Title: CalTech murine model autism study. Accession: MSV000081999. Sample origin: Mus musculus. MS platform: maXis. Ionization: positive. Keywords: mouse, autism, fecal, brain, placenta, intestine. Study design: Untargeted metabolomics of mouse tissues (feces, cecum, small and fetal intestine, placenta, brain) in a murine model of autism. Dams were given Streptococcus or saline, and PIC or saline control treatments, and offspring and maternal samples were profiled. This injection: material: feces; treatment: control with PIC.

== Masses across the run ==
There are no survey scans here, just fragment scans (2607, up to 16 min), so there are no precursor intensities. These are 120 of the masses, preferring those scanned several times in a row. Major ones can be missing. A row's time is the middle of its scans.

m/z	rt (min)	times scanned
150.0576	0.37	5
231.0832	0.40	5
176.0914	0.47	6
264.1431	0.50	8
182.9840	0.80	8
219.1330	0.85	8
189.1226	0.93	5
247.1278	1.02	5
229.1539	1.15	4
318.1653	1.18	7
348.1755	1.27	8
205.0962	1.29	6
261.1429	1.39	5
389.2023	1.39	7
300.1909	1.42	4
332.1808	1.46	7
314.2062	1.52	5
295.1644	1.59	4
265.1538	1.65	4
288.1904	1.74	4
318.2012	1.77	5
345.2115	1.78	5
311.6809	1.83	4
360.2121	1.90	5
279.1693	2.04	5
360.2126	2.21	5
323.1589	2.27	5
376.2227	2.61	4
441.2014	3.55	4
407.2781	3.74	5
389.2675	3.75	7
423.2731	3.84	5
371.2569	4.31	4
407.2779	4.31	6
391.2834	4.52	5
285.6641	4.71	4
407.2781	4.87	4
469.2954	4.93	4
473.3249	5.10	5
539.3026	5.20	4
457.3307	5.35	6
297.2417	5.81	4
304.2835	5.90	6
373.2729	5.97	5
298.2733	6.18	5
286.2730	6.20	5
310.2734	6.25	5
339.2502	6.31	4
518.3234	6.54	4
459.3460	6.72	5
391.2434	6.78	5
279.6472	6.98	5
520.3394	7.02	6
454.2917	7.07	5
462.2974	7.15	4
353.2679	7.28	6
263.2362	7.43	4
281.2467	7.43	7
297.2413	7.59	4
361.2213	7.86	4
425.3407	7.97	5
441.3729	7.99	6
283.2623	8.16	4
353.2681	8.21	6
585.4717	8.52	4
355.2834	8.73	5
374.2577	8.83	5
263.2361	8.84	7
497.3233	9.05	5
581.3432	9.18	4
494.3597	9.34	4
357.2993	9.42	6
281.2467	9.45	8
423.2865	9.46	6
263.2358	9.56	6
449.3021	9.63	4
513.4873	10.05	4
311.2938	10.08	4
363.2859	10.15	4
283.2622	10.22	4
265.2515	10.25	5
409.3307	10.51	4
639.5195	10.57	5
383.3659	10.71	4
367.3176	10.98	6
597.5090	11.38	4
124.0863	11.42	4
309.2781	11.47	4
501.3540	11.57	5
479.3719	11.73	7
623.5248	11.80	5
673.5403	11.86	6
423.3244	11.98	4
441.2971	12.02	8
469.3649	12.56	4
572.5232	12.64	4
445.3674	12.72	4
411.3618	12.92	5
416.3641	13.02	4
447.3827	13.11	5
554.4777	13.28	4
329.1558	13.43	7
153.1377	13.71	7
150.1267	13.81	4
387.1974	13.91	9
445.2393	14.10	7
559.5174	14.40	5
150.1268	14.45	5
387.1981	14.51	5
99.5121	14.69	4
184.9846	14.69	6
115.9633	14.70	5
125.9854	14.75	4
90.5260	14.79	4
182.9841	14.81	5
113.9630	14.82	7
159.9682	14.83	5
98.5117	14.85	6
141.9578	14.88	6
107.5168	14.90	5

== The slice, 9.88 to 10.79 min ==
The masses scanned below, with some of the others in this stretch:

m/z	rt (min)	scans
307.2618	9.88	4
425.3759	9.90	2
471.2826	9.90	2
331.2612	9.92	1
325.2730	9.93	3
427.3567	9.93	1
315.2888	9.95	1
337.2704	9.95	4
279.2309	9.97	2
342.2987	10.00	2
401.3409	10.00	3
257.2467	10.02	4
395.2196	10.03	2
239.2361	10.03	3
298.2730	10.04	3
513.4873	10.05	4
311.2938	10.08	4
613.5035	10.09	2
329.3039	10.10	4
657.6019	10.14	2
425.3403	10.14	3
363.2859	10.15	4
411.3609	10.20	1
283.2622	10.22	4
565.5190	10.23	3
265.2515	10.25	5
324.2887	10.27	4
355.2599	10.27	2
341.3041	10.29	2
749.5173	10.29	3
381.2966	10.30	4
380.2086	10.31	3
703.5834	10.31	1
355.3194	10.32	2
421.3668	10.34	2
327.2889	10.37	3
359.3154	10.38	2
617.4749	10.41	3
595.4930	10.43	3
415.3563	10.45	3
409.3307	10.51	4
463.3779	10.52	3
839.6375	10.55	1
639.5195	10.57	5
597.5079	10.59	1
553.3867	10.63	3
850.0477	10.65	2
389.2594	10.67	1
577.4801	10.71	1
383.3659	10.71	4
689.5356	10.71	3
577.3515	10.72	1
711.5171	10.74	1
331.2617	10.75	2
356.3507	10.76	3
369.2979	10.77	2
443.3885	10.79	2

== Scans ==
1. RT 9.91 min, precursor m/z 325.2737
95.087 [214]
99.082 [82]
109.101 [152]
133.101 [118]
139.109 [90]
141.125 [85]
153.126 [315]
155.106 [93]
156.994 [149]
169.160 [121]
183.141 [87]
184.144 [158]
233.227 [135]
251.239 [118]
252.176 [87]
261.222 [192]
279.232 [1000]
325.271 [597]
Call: Best ion formula, uncertain: C20H37O3+.
Peaks: 325.271 = C20H37O3+ (precursor) | 279.232 = C18H31O2+ (C2H6O lost) | 155.106 = C9H15O2+ | 153.126 = C10H17O+ | 133.101 = C10H13+ | 109.101 = C8H13+

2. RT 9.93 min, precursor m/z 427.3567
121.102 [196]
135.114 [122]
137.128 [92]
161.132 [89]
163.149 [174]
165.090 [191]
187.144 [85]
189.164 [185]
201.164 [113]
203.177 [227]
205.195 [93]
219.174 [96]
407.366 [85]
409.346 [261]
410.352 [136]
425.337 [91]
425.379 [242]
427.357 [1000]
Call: Best ion formula, uncertain: C29H47O2+. This scan alone may not settle the call.

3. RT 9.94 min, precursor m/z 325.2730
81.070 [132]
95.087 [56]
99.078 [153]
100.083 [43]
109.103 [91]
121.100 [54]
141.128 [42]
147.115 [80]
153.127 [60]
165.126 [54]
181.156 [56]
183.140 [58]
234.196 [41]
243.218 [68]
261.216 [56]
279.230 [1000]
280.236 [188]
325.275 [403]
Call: Ion formula C20H37O3+; adduct and structure open. This scan alone may not settle the call.
Peaks: 325.275 = C20H37O3+ (precursor) | 279.230 = C18H31O2+ (C2H6O lost) | 165.126 = C11H17O+ | 153.127 = C10H17O+ | 147.115 = C11H15+ | 121.100 = C9H13+ | 81.070 = C6H9+

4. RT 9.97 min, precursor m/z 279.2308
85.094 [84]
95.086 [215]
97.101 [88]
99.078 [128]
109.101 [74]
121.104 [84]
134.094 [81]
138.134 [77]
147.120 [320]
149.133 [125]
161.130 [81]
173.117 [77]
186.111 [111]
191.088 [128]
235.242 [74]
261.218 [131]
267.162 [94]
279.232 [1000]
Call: Losses from the precursor: CO2 to 235.242. By mass alone: 97.101 C7H13+, 95.086 C7H11+. No confident formula. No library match.

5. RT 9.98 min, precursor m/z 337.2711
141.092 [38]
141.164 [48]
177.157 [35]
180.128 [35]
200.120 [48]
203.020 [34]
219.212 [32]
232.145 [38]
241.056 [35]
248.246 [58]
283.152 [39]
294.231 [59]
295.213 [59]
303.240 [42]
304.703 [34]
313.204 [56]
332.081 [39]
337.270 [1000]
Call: Best ion formula, uncertain: C19H38NaO3+. Another ion of the same compound would help confirm this.

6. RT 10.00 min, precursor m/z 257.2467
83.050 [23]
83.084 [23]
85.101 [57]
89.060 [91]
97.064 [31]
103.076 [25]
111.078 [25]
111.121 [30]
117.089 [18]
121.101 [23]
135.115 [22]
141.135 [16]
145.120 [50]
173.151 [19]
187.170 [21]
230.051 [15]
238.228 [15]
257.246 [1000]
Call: Ion formula C16H33O2+; adduct and structure open. May be an in-source fragment.

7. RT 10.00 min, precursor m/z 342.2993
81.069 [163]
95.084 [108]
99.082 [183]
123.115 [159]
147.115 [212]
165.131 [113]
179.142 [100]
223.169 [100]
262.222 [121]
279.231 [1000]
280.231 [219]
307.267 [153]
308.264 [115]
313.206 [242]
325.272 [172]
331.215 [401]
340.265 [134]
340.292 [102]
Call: Best ion formula, uncertain: C20H40NO3+.
Peaks: 325.272 = C20H37O3+ (NH3 lost) | 279.231 = C18H31O2+ | 179.142 = C12H19O+ | 147.115 = C11H15+ | 123.115 = C9H15+ | 95.084 = C7H11+ | 81.069 = C6H9+

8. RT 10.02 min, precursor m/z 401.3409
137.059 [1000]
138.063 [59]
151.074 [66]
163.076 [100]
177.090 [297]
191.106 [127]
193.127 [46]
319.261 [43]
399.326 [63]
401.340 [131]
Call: Ion C27H45O2+, likely [M+H]+ of C27H44O2; structure open. This scan alone may not settle the call.
Possible structures for C27H44O2 [M+H]+ (probability): CC(=CCCC(C)CCCC1(C)CCc2cc(O)cc(C)c2O1)CCCC(C)C 0.16 | CC(=CCCC1(C)CCc2cc(O)cc(C)c2O1)CCCC(C)CCCC(C)C 0.14 | CC(C)=CCCC(C)CCCC(C)CCCC1(C)CCc2cc(O)cc(C)c2O1 0.07 | Cc1cc(O)cc2c1OC(C)(C=CCC(C)CCCC(C)CCCC(C)C)CC2 0.06 | not listed 0.57
Peaks: 401.340 = C27H45O2+ (precursor) | 319.261 = C21H35O2+ (C6H10 lost) | 191.106 = C12H15O2+ | 177.090 = C11H13O2+ | 137.059 = C8H9O2+

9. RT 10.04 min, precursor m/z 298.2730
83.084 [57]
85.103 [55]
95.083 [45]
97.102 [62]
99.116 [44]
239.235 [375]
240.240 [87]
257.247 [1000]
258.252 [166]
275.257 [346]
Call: Best ion formula, uncertain: C18H36NO2+. This scan alone may not settle the call.
Peaks: 257.247 = C16H33O2+ (C2H3N lost) | 239.235 = C16H31O+ (C2H5NO lost) | 99.116 = C7H15+

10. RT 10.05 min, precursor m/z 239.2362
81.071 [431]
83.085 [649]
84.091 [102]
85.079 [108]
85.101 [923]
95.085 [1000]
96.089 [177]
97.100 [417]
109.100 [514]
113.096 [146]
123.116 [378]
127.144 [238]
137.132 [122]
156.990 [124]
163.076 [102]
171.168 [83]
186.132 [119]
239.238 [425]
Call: Ion C16H31O+, likely [M+H-H2O]+ of C16H32O2; structure open. This scan alone may not settle the call.
Possible structures for C16H32O2 [M+H-H2O]+ (probability): Palmitic acid, CCCCCCCCCCCCCCCC(=O)O 0.42 | 2,3-dimethyltetradecanoic acid, CCCCCCCCCCCC(C)C(C)C(=O)O 0.03 | not listed 0.55
Peaks: 239.238 = C16H31O+ (precursor) | 137.132 = C10H17+ | 123.116 = C9H15+ | 113.096 = C7H13O+ | 109.100 = C8H13+ | 95.085 = C7H11+ | 85.101 = C6H13+ | 83.085 = C6H11+

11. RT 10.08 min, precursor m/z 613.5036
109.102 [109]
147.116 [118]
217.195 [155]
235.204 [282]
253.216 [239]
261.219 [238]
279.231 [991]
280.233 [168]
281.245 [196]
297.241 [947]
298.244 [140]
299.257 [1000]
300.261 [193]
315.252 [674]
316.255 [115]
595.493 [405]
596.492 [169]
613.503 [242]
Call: Best ion formula, uncertain: C36H69O7+.
Peaks: 613.503 = C36H69O7+ (precursor) | 315.252 = C18H35O4+ | 299.257 = C18H35O3+ | 297.241 = C18H33O3+ | 281.245 = C18H33O2+ | 279.231 = C18H31O2+ | 261.219 = C18H29O+ | 253.216 = C16H29O2+ | 235.204 = C16H27O+ | 147.116 = C11H15+

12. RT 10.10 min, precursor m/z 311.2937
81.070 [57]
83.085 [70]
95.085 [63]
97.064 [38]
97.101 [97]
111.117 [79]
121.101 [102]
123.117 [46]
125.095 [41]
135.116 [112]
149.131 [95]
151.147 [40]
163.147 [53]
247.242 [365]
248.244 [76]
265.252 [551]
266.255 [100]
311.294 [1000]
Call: [M+H]+ of FA 18:1 ethyl ester, C20H38O2; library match, given at the level the spectrum supports. The chain is known only by its carbons and double bonds. (fatty acid ester).
Peaks: 311.294 = C20H39O2+ (precursor) | 265.252 = C18H33O+ (C2H6O lost) | 247.242 = C18H31+ | 163.147 = C12H19+ | 151.147 = C11H19+ | 149.131 = C11H17+ | 135.116 = C10H15+ | 125.095 = C8H13O+ | 123.117 = C9H15+ | 121.101 = C9H13+ | 111.117 = C8H15+ | 97.101 = C7H13+ | 97.064 = C6H9O+ | 95.085 = C7H11+ | 83.085 = C6H11+ | 81.070 = C6H9+

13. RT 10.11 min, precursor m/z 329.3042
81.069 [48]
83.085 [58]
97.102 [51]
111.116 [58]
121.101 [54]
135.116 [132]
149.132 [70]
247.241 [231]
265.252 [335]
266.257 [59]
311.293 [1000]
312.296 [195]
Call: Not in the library, but it fragments like Methyl 12-hydroxyoctadecanoate (CCCCCCC(O)CCCCCCCCCCC(=O)OC) offset by +14.0157 = +CH2. That gives C20H40O3 ([M+H]+). Likely change: one more CH2 (methylated form or homolog). The formula is firmer than the structure.
Peaks: 311.293 = C20H39O2+ (H2O lost) | 265.252 = C18H33O+ | 247.241 = C18H31+ | 149.132 = C11H17+ | 135.116 = C10H15+ | 121.101 = C9H13+ | 111.116 = C8H15+ | 97.102 = C7H13+ | 83.085 = C6H11+ | 81.069 = C6H9+

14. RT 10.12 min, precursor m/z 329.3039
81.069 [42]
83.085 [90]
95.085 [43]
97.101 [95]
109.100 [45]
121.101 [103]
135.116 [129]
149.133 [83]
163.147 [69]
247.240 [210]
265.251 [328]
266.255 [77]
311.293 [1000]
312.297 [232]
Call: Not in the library, but it fragments like Methyl 12-hydroxyoctadecanoate (CCCCCCC(O)CCCCCCCCCCC(=O)OC) offset by +14.0157 = +CH2. Formula C20H40O3, [M+H]+. Likely change: one more CH2 (methylated form or homolog). The link is tentative.
Peaks: 311.293 = C20H39O2+ (H2O lost) | 265.251 = C18H33O+ | 247.240 = C18H31+ | 163.147 = C12H19+ | 149.133 = C11H17+ | 135.116 = C10H15+ | 121.101 = C9H13+ | 109.100 = C8H13+ | 97.101 = C7H13+ | 95.085 = C7H11+ | 83.085 = C6H11+ | 81.069 = C6H9+

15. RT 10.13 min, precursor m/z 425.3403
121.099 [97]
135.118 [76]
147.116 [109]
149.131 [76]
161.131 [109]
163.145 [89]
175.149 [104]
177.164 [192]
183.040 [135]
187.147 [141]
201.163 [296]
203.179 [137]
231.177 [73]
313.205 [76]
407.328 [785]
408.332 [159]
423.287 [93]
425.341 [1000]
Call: Ion formula C29H45O2+; adduct and structure open. This scan alone may not settle the call.
Peaks: 425.341 = C29H45O2+ (precursor) | 407.328 = C29H43O+ (H2O lost) | 203.179 = C15H23+ | 201.163 = C15H21+ | 187.147 = C14H19+ | 177.164 = C13H21+ | 161.131 = C12H17+ | 147.116 = C11H15+

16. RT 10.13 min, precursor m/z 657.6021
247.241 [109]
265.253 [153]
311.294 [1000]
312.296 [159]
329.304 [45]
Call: Appears at about the same time as scan 13, and together they fit one molecule, C20H40O3, as [M+H]+ there and [2M+H]+ here. That would make the ion C40H81O6+.
Peaks: 329.304 = C20H41O3+ | 311.294 = C20H39O2+ | 265.253 = C18H33O+ | 247.241 = C18H31+

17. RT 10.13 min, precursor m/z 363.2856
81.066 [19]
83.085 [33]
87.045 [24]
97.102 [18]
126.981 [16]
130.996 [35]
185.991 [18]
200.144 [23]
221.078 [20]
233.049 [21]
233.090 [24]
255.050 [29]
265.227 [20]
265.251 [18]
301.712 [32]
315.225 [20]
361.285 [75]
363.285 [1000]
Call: Ion formula C21H40NaO3+; adduct and structure open. Another ion of the same compound would help confirm this.

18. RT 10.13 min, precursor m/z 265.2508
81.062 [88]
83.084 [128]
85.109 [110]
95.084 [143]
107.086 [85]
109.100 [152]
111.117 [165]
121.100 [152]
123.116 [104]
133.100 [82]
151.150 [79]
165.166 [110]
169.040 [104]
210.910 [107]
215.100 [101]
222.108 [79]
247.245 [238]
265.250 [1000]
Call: By mass alone: 123.116 C9H15+, 121.100 C9H13+, 111.117 C8H15+, 109.100 C8H13+, 107.086 C8H11+. No confident formula. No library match.

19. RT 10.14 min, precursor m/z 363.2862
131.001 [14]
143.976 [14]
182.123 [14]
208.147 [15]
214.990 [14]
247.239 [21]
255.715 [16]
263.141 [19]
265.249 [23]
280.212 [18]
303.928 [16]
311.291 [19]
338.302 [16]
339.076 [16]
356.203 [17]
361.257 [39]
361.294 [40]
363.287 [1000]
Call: Ion formula C21H40NaO3+; adduct and structure open. Another ion of the same compound would help confirm this.

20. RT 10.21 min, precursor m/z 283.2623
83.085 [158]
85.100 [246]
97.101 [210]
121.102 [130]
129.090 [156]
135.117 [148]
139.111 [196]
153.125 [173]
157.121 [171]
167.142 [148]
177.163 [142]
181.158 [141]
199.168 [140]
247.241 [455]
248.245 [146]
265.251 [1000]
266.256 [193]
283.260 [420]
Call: Ion formula C18H35O2+; adduct and structure open.
Peaks: 283.260 = C18H35O2+ (precursor) | 265.251 = C18H33O+ (H2O lost) | 247.241 = C18H31+ (2 H2O lost) | 199.168 = C12H23O2+ (C6H12 lost) | 181.158 = C12H21O+ | 167.142 = C11H19O+ | 157.121 = C9H17O2+ | 139.111 = C9H15O+ | 129.090 = C7H13O2+ | 97.101 = C7H13+ | 85.100 = C6H13+ | 83.085 = C6H11+

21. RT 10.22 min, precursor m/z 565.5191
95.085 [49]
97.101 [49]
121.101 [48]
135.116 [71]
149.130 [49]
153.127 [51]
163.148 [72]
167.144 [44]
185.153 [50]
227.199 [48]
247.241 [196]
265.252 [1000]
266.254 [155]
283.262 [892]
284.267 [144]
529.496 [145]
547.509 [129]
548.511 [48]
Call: Ion formula C36H69O4+; adduct and structure open. Class: Fatty Acyls.
Peaks: 529.496 = C36H65O2+ (2 H2O lost) | 283.262 = C18H35O2+ | 265.252 = C18H33O+ | 247.241 = C18H31+ | 227.199 = C14H27O2+ | 185.153 = C11H21O2+ | 163.148 = C12H19+ | 153.127 = C10H17O+ | 135.116 = C10H15+ | 121.101 = C9H13+ | 97.101 = C7H13+ | 95.085 = C7H11+

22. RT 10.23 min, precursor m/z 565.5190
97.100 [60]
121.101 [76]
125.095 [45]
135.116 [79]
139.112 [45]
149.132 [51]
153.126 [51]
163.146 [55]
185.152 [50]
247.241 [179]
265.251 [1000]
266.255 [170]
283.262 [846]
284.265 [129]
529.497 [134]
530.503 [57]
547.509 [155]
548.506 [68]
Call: Ion formula C36H69O4+; adduct and structure open. Class: Fatty Acyls.
Peaks: 529.497 = C36H65O2+ (2 H2O lost) | 283.262 = C18H35O2+ | 265.251 = C18H33O+ | 247.241 = C18H31+ | 153.126 = C10H17O+ | 149.132 = C11H17+ | 139.112 = C9H15O+ | 135.116 = C10H15+ | 125.095 = C8H13O+ | 121.101 = C9H13+ | 97.100 = C7H13+

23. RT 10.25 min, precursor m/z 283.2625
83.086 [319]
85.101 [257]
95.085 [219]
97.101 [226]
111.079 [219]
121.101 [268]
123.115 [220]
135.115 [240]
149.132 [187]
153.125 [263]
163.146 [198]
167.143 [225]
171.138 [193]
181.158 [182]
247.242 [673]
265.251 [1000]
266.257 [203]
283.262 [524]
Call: Ion formula C18H35O2+; adduct and structure open.
Peaks: 283.262 = C18H35O2+ (precursor) | 265.251 = C18H33O+ (H2O lost) | 181.158 = C12H21O+ | 171.138 = C10H19O2+ | 167.143 = C11H19O+ | 149.132 = C11H17+ | 135.115 = C10H15+ | 123.115 = C9H15+ | 121.101 = C9H13+ | 111.079 = C7H11O+ | 97.101 = C7H13+ | 95.085 = C7H11+ | 85.101 = C6H13+ | 83.086 = C6H11+

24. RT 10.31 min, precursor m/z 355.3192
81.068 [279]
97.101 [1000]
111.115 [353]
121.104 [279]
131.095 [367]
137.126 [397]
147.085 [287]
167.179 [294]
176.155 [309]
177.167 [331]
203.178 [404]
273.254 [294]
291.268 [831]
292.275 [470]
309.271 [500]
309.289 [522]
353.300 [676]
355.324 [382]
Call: Best ion formula, uncertain: C22H43O3+.

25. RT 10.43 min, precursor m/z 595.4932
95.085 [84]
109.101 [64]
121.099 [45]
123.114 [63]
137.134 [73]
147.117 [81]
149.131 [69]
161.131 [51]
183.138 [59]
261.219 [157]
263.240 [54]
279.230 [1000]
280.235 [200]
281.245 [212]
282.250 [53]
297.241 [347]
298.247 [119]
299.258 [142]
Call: Ion C36H67O6+, likely [M+H]+ of C36H66O6; structure open.
Possible structures for C36H66O6 [M+H]+ (probability): CCCCCCC(O)CC1OC1CCCCCCCC(=O)OC(CC=CCCCCCCCC(=O)O)CCCCCC 0.07 | not listed 0.93
Peaks: 299.258 = C18H35O3+ | 297.241 = C18H33O3+ | 281.245 = C18H33O2+ | 279.230 = C18H31O2+ | 261.219 = C18H29O+ | 183.138 = C11H19O2+ | 149.131 = C11H17+ | 147.117 = C11H15+ | 109.101 = C8H13+ | 95.085 = C7H11+

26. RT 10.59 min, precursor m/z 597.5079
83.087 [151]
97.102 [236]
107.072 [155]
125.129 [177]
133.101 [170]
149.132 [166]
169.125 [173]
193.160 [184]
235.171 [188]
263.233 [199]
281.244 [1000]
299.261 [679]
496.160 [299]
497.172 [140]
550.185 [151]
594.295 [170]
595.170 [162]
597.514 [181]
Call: The ion at 299.261 would be the monomer if this is a proton-bound dimer. By mass alone: 149.132 C11H17+, 133.101 C10H13+. No confident formula. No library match.

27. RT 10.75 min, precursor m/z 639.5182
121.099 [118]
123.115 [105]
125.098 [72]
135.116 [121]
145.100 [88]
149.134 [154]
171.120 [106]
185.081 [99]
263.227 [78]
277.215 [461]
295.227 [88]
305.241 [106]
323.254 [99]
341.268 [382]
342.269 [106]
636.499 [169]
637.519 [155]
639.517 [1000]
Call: Best ion formula, uncertain: C38H71O7+.

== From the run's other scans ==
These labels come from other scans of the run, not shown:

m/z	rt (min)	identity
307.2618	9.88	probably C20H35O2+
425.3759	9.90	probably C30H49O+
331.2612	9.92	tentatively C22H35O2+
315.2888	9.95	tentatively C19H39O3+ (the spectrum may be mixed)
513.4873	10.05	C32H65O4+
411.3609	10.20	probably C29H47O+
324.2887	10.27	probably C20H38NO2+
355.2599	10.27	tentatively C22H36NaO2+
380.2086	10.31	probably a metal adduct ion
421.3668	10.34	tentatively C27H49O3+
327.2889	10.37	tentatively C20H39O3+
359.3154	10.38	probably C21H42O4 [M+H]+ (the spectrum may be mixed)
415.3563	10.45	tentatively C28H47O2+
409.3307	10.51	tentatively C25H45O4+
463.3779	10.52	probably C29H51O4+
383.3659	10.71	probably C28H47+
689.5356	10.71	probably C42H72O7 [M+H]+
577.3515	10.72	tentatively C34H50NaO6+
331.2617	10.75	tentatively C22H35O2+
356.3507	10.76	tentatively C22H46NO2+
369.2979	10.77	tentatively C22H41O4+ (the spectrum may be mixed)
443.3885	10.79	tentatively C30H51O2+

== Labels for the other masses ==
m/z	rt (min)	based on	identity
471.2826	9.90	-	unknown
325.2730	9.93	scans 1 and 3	tentatively C20H37O3+
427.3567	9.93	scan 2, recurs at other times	tentatively C29H47O2+ (perhaps background, or a peak's tail)
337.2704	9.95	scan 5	tentatively C19H38NaO3+
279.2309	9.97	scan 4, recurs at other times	unknown (perhaps background, or a peak's tail)
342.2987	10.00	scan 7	tentatively C20H40NO3+
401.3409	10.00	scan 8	probably C27H44O2 [M+H]+
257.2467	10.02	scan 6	probably C16H33O2+
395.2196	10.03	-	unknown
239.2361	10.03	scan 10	probably C16H32O2 [M+H-H2O]+
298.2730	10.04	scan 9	tentatively C18H36NO2+
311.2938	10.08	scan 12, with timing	putatively FA 18:1 ethyl ester, C20H38O2 [M+H]+, though it may just be [M+H-H2O]+ of the molecule that gives 329.3039 (C20H40O3)
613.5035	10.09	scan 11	tentatively C36H69O7+
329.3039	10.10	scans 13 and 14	probably C20H40O3 [M+H]+
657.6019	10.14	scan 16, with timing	probably [2M+H]+ of the molecule that gives 329.3039 (C20H40O3)
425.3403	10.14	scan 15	probably C29H45O2+
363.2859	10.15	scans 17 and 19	probably C21H40NaO3+
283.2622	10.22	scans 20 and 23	C18H35O2+
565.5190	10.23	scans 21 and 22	C36H69O4+
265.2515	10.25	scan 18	unknown
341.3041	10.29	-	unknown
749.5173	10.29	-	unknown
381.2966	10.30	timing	probably [M+Na]+ of the molecule that gives 359.3154 (C21H42O4)
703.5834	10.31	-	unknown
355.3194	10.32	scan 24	tentatively C22H43O3+
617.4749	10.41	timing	probably [M+Na]+ of the molecule that gives 595.4930 (C36H66O6)
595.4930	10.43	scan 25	probably C36H66O6 [M+H]+
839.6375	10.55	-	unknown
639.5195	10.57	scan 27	tentatively C38H71O7+
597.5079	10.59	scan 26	unknown
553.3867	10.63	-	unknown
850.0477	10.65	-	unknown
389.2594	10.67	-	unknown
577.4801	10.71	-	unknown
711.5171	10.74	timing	probably [M+Na]+ of the molecule that gives 689.5356 (C42H72O7)

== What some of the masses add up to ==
- At 10.10 min, 2 masses probably come from one molecule, C20H40O3: 329.3039 [M+H]+ and 657.6019 [2M+H]+.
- At 10.38 min, 2 masses probably come from one molecule, C21H42O4: 359.3154 [M+H]+ and 381.2966 [M+Na]+.
- At 10.43 min, 2 masses probably come from one molecule, C36H66O6: 595.4930 [M+H]+ and 617.4749 [M+Na]+.
- At 10.71 min, 2 masses probably come from one molecule, C42H72O7: 689.5356 [M+H]+ and 711.5171 [M+Na]+.